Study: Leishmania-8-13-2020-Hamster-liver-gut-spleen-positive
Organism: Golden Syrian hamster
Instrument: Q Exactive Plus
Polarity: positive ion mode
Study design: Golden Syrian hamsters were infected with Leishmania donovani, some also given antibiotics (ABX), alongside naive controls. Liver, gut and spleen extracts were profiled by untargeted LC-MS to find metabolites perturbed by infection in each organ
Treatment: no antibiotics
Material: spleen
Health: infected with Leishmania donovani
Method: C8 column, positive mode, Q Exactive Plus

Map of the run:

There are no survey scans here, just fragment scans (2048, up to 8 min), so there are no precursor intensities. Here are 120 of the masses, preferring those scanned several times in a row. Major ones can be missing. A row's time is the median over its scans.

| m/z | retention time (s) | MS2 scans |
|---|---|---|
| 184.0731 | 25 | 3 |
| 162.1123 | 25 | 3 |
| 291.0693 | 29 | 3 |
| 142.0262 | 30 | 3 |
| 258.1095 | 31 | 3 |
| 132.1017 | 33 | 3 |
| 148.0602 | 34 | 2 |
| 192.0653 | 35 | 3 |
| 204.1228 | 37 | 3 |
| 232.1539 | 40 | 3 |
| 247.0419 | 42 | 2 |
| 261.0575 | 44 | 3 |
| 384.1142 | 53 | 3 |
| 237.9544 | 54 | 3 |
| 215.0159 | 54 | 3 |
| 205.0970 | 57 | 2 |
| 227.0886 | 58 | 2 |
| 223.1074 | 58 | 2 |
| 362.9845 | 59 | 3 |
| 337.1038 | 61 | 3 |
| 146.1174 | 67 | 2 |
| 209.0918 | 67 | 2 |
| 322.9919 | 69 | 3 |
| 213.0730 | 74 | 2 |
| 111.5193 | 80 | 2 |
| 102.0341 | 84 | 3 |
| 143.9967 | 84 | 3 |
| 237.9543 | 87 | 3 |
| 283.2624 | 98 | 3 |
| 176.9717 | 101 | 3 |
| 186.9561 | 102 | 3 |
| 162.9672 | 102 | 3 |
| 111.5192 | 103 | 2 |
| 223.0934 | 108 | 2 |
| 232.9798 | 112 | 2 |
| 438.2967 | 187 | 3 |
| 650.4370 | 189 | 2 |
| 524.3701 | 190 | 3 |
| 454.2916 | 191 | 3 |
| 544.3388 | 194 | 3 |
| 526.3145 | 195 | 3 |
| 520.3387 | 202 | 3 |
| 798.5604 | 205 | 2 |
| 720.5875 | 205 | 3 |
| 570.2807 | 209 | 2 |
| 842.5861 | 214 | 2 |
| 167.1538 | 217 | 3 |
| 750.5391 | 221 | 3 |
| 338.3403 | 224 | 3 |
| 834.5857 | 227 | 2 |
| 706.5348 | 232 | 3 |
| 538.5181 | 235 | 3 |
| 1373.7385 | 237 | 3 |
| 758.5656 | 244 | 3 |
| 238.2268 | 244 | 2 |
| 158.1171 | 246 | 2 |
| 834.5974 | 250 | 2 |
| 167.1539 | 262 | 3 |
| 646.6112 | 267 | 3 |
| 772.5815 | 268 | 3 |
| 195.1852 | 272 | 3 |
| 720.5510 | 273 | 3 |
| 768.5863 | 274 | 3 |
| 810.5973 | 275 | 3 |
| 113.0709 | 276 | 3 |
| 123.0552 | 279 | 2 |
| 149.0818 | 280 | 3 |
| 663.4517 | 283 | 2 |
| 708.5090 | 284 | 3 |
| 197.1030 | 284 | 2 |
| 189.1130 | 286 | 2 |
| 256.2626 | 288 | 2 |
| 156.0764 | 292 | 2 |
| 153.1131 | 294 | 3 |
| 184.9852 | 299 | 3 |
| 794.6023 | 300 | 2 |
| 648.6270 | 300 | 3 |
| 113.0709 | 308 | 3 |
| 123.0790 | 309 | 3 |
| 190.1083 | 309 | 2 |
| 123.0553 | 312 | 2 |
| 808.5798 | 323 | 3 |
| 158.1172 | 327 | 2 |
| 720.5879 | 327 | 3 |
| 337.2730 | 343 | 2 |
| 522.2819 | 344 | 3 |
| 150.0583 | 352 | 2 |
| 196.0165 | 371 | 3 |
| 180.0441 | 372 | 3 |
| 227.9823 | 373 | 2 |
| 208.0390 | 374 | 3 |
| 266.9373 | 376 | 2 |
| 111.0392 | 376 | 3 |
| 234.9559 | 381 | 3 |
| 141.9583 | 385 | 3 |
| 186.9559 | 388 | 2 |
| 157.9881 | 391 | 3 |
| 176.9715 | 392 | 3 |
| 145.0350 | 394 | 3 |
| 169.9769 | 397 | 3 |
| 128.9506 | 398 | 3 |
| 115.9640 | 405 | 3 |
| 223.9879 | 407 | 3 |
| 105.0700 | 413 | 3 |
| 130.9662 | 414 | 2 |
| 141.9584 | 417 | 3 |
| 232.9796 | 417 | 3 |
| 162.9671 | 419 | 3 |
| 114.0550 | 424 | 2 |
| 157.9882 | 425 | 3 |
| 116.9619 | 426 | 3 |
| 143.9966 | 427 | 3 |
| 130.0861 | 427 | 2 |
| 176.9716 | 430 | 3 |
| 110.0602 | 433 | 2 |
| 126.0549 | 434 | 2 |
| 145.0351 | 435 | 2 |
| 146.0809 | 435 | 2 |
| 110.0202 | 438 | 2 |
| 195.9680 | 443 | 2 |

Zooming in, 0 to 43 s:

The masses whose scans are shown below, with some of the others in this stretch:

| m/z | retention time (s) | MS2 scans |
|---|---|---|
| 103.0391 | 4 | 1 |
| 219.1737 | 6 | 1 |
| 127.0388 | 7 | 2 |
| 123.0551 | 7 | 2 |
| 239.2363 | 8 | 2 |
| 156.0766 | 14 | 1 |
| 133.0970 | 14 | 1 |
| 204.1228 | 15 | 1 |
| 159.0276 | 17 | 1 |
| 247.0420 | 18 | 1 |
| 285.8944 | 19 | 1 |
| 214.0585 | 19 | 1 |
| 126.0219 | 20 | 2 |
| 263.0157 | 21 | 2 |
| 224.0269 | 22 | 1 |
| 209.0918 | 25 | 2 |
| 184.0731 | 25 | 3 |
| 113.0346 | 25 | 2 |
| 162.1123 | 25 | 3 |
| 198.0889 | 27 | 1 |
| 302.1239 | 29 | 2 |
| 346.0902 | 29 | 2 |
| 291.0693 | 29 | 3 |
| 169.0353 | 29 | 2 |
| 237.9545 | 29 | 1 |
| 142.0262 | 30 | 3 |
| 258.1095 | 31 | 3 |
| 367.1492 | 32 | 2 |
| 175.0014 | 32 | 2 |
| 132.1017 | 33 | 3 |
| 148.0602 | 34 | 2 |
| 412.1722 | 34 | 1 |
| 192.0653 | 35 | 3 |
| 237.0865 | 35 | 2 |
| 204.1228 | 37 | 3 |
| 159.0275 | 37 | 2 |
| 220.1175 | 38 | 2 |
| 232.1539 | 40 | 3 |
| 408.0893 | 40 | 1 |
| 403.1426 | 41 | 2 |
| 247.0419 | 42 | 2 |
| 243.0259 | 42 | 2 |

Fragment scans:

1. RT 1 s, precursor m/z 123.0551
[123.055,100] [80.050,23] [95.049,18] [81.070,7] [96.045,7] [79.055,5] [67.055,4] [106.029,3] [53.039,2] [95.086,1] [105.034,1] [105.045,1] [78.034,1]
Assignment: [M+H]+ of C6H6N2O; best candidate, uncertain: Nicotinamide, NC(=O)c1cccnc1. Confidence 0.62. Likely class: Pyridines and derivatives.
Structure candidates for C6H6N2O [M+H]+, most likely first: 0.62 Nicotinamide, NC(=O)c1cccnc1; 0.38 something else
Assigned peaks: 53.039: C4H5+ (loss of C2H2N2O); 67.055: C5H7+ (loss of CN2O); 80.050: C5H6N+ (loss of HNCO); 96.045: C5H6NO+ (loss of HCN); 106.029: C6H4NO+ (loss of NH3); 123.055: precursor

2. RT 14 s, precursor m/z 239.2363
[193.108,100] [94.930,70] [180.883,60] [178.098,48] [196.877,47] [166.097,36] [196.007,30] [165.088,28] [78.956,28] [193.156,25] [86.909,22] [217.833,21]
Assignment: Composition C16H31O+; not identified further. This scan alone may not settle the call. Much of the strong signal is not assigned to this ion.

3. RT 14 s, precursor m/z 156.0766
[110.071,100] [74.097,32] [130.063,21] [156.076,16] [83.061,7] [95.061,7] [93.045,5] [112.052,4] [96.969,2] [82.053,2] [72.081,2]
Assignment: [M+H]+ of C6H9N3O2, probably histidine, NC(Cc1c[nH]cn1)C(=O)O. Confidence 0.90.
Structure candidates for C6H9N3O2 [M+H]+, most likely first: 0.90 histidine, NC(Cc1c[nH]cn1)C(=O)O; 0.10 something else
Assigned peaks: 83.061: C4H7N2+ (*Cc1c[nH]cn1); 93.045: C5H5N2+ (loss of CH5NO2); 95.061: C5H7N2+ (loss of CH3NO2); 110.071: C5H8N3+ histidine immonium; 156.076: precursor

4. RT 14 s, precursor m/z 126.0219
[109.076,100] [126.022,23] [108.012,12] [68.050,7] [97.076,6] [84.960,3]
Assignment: Taurine, NCCS(=O)(=O)O; C2H7NO3S, [M+H]+. No standard was run. Much of the strong signal is not assigned to this ion.

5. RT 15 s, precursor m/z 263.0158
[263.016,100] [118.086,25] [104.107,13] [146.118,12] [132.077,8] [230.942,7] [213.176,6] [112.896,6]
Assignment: Likely inorganic or metal-containing ion. This scan alone may not settle the call. Confidence 0.78.

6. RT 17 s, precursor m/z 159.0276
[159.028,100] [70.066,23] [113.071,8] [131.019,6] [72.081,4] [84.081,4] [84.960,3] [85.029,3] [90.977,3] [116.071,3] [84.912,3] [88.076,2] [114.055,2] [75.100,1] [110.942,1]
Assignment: Fragments with one fitting formula: 85.029 C4H5O2+.

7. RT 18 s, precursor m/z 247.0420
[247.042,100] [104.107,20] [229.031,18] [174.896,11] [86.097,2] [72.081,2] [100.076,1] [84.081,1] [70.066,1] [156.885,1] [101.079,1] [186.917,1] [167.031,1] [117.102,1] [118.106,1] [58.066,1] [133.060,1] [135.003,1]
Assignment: Mass differences fit H2O to 229.031.

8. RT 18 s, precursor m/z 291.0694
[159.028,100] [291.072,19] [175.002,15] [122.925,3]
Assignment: [M+Na]+ of C10H12N4O5, probably Inosine, O=c1nc[nH]c2c1ncn2C1OC(CO)C(O)C1O. Confidence 0.80.
Structure candidates for C10H12N4O5 [M+Na]+, most likely first: 0.80 Inosine, O=c1nc[nH]c2c1ncn2C1OC(CO)C(O)C1O; 0.20 something else
Assigned peaks: 159.028: C5H4N4NaO+; 291.072: precursor

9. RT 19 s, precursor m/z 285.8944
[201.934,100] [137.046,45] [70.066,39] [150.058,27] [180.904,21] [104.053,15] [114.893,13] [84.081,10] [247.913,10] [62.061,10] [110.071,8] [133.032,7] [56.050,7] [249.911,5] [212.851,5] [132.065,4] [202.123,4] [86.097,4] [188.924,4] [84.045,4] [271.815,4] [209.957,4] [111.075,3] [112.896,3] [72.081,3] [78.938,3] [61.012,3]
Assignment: Fragments with one fitting formula: 84.081 C5H10N+, 70.066 C4H8N+, 62.061 C2H8NO+, 56.050 C3H6N+. Commonly read as 70.066 (proline immonium), though other structures fit.

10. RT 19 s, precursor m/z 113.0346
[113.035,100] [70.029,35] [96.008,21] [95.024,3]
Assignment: [M+H]+ of C4H4N2O2, probably Uracil, O=c1cc[nH]c(=O)[nH]1. Confidence 0.80. Likely class: Diazines.
Structure candidates for C4H4N2O2 [M+H]+, most likely first: 0.80 Uracil, O=c1cc[nH]c(=O)[nH]1; 0.20 something else
Assigned peaks: 70.029: C3H4NO+ (loss of HNCO); 95.024: C4H3N2O+ (loss of H2O); 96.008: C4H2NO2+ (loss of NH3); 113.035: precursor

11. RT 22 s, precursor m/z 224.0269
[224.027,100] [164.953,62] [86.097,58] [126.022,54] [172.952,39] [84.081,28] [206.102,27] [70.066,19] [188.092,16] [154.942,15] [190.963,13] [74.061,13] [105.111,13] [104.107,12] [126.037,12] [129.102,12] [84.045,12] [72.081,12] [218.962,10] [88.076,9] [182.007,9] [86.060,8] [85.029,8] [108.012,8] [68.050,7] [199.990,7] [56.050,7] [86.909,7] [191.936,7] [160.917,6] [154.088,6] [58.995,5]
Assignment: Mass differences fit C3H9N to 164.953.

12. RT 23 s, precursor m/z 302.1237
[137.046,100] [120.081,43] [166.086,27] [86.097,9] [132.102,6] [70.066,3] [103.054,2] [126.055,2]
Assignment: Fragments with one fitting formula: 120.081 C8H10N+, 86.097 C5H12N+. Commonly read as 120.081 (phenylalanine immonium), though other structures fit. Formula candidates: C14H24NO2S2+, score 0.17.

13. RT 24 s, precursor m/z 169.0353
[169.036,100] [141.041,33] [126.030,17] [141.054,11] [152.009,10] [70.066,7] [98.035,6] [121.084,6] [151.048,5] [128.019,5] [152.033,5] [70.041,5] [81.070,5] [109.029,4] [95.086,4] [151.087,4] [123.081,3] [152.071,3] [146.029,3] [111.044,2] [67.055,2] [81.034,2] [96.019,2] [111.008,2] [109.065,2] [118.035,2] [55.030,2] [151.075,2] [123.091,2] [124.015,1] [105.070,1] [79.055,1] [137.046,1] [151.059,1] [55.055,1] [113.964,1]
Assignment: [M+H]+ of C5H4N4O3; a weak lead is Uric acid, O=c1[nH]c(=O)c2[nH]c(O)nc2[nH]1 or something close to it. Confidence 0.63.
Structure candidates for C5H4N4O3 [M+H]+, most likely first: 0.48 Uric acid, O=c1[nH]c(=O)c2[nH]c(O)nc2[nH]1; 0.10 7-oxido-3,7-dihydropurin-7-ium-2,6-dione, O=c1[nH]c2c(c(=O)[nH]1)[NH+]([O-])C=N2; 0.04 2,4-dihydro-1H-pyrazolo[4,3-d]pyrimidine-3,5,7-trione, O=c1[nH]c(=O)c2[nH][nH]c(=O)c2[nH]1; 0.04 3-hydroxy-7H-purine-2,6-dione, O=c1[nH]c(=O)n(O)c2nc[nH]c12; 0.34 something else
Assigned peaks: 55.030: C2H3N2+; 96.019: C3H2N3O+ (loss of C2H3NO2); 98.035: C3H4N3O+ (loss of C2HNO2); 124.015: C4H2N3O2+ (loss of CH3NO); 126.030: C4H4N3O2+ (loss of HNCO); 141.041: C4H5N4O2+ (loss of CO); 152.033: C5H4N4O2+•; 169.036: precursor

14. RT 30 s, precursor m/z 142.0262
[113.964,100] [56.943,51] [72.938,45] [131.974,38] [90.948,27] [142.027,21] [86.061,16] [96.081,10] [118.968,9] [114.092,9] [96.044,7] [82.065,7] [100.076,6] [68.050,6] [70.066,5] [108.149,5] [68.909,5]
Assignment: Likely inorganic or metal-containing ion. Confidence 0.80.

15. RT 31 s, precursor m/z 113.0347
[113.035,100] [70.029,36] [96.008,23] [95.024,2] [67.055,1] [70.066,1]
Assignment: [M+H]+ of C4H4N2O2; best candidate, uncertain: Uracil, O=c1cc[nH]c(=O)[nH]1. Confidence 0.61. Likely class: Diazines.
Structure candidates for C4H4N2O2 [M+H]+, most likely first: 0.61 Uracil, O=c1cc[nH]c(=O)[nH]1; 0.39 something else
Assigned peaks: 70.029: C3H4NO+ (loss of HNCO); 95.024: C4H3N2O+ (loss of H2O); 96.008: C4H2NO2+ (loss of NH3); 113.035: precursor

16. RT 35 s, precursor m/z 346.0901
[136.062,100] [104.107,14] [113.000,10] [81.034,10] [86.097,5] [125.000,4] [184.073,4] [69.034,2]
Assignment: [M+H]+ of C11H16N5O6P; best candidate, uncertain: COP(=O)(O)OC1CC(n2cnc3c(N)ncnc32)OC1CO. Confidence 0.68.
Structure candidates for C11H16N5O6P [M+H]+, most likely first: 0.68 COP(=O)(O)OC1CC(n2cnc3c(N)ncnc32)OC1CO; 0.32 something else
Assigned peaks: 81.034: C5H5O+; 86.097: C5H12N+; 104.107: C5H14NO+; 113.000: CH6O4P+

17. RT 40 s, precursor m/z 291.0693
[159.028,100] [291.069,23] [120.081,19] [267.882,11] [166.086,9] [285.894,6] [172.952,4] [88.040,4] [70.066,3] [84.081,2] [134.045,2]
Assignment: [M+Na]+ of C10H12N4O5, probably Inosine, O=c1nc[nH]c2c1ncn2C1OC(CO)C(O)C1O. Confidence 0.75. Likely class: Purine nucleosides.
Structure candidates for C10H12N4O5 [M+Na]+, most likely first: 0.75 Inosine, O=c1nc[nH]c2c1ncn2C1OC(CO)C(O)C1O; 0.04 Allopurinol riboside, OCC1OC(n2ncc3c(O)ncnc32)C(O)C1O; 0.21 something else
Assigned peaks: 120.081: C8H10N+; 159.028: C5H4N4NaO+; 166.086: C9H12NO2+; 291.069: precursor

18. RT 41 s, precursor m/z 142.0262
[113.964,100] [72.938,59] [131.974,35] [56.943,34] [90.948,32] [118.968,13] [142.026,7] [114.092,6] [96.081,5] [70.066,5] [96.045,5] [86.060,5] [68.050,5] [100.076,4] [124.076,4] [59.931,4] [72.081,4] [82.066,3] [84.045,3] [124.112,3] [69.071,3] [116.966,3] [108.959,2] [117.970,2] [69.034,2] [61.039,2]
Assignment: Likely inorganic or metal-containing ion. Confidence 0.80.

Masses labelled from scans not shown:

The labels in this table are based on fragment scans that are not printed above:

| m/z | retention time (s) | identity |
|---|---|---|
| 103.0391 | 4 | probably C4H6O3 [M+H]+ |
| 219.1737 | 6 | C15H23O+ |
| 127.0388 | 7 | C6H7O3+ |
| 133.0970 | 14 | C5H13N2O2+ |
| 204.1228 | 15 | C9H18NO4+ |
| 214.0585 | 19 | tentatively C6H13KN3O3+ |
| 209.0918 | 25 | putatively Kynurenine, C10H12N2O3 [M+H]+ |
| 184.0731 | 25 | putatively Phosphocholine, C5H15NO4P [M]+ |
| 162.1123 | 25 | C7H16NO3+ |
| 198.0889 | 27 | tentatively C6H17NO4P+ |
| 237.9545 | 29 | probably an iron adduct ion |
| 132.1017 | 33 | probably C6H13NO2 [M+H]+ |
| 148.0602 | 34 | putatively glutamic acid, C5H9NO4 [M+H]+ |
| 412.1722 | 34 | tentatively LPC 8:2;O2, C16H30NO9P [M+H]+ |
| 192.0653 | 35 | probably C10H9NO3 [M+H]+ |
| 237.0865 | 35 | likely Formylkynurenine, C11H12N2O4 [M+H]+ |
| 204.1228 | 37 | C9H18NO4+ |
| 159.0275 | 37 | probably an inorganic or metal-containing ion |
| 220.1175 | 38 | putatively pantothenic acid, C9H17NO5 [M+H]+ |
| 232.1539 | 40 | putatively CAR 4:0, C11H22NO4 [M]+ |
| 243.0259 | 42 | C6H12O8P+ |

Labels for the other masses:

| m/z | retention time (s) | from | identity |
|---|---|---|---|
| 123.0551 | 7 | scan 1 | tentatively Nicotinamide, C6H6N2O [M+H]+ |
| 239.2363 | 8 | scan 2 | probably C16H31O+ (the spectrum may be mixed) |
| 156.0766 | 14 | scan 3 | likely histidine, C6H9N3O2 [M+H]+ |
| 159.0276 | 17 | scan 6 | unknown |
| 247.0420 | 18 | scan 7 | unknown |
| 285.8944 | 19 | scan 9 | unknown |
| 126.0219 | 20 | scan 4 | likely Taurine, C2H7NO3S [M+H]+ (the spectrum may be mixed) |
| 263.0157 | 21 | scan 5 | probably an inorganic or metal-containing ion |
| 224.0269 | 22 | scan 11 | unknown |
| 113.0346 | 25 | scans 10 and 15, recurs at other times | likely Uracil, C4H4N2O2 [M+H]+ (perhaps background, or a peak's tail) |
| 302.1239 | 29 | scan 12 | unknown |
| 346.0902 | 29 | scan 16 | tentatively COP(=O)(O)OC1CC(n2cnc3c(N)ncnc32)OC1CO, C11H16N5O6P [M+H]+ |
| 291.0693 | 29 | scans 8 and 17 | likely Inosine, C10H12N4O5 [M+Na]+ |
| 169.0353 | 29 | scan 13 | tentatively Uric acid or an isomer, C5H4N4O3 [M+H]+ |
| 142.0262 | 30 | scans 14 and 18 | probably an inorganic or metal-containing ion |
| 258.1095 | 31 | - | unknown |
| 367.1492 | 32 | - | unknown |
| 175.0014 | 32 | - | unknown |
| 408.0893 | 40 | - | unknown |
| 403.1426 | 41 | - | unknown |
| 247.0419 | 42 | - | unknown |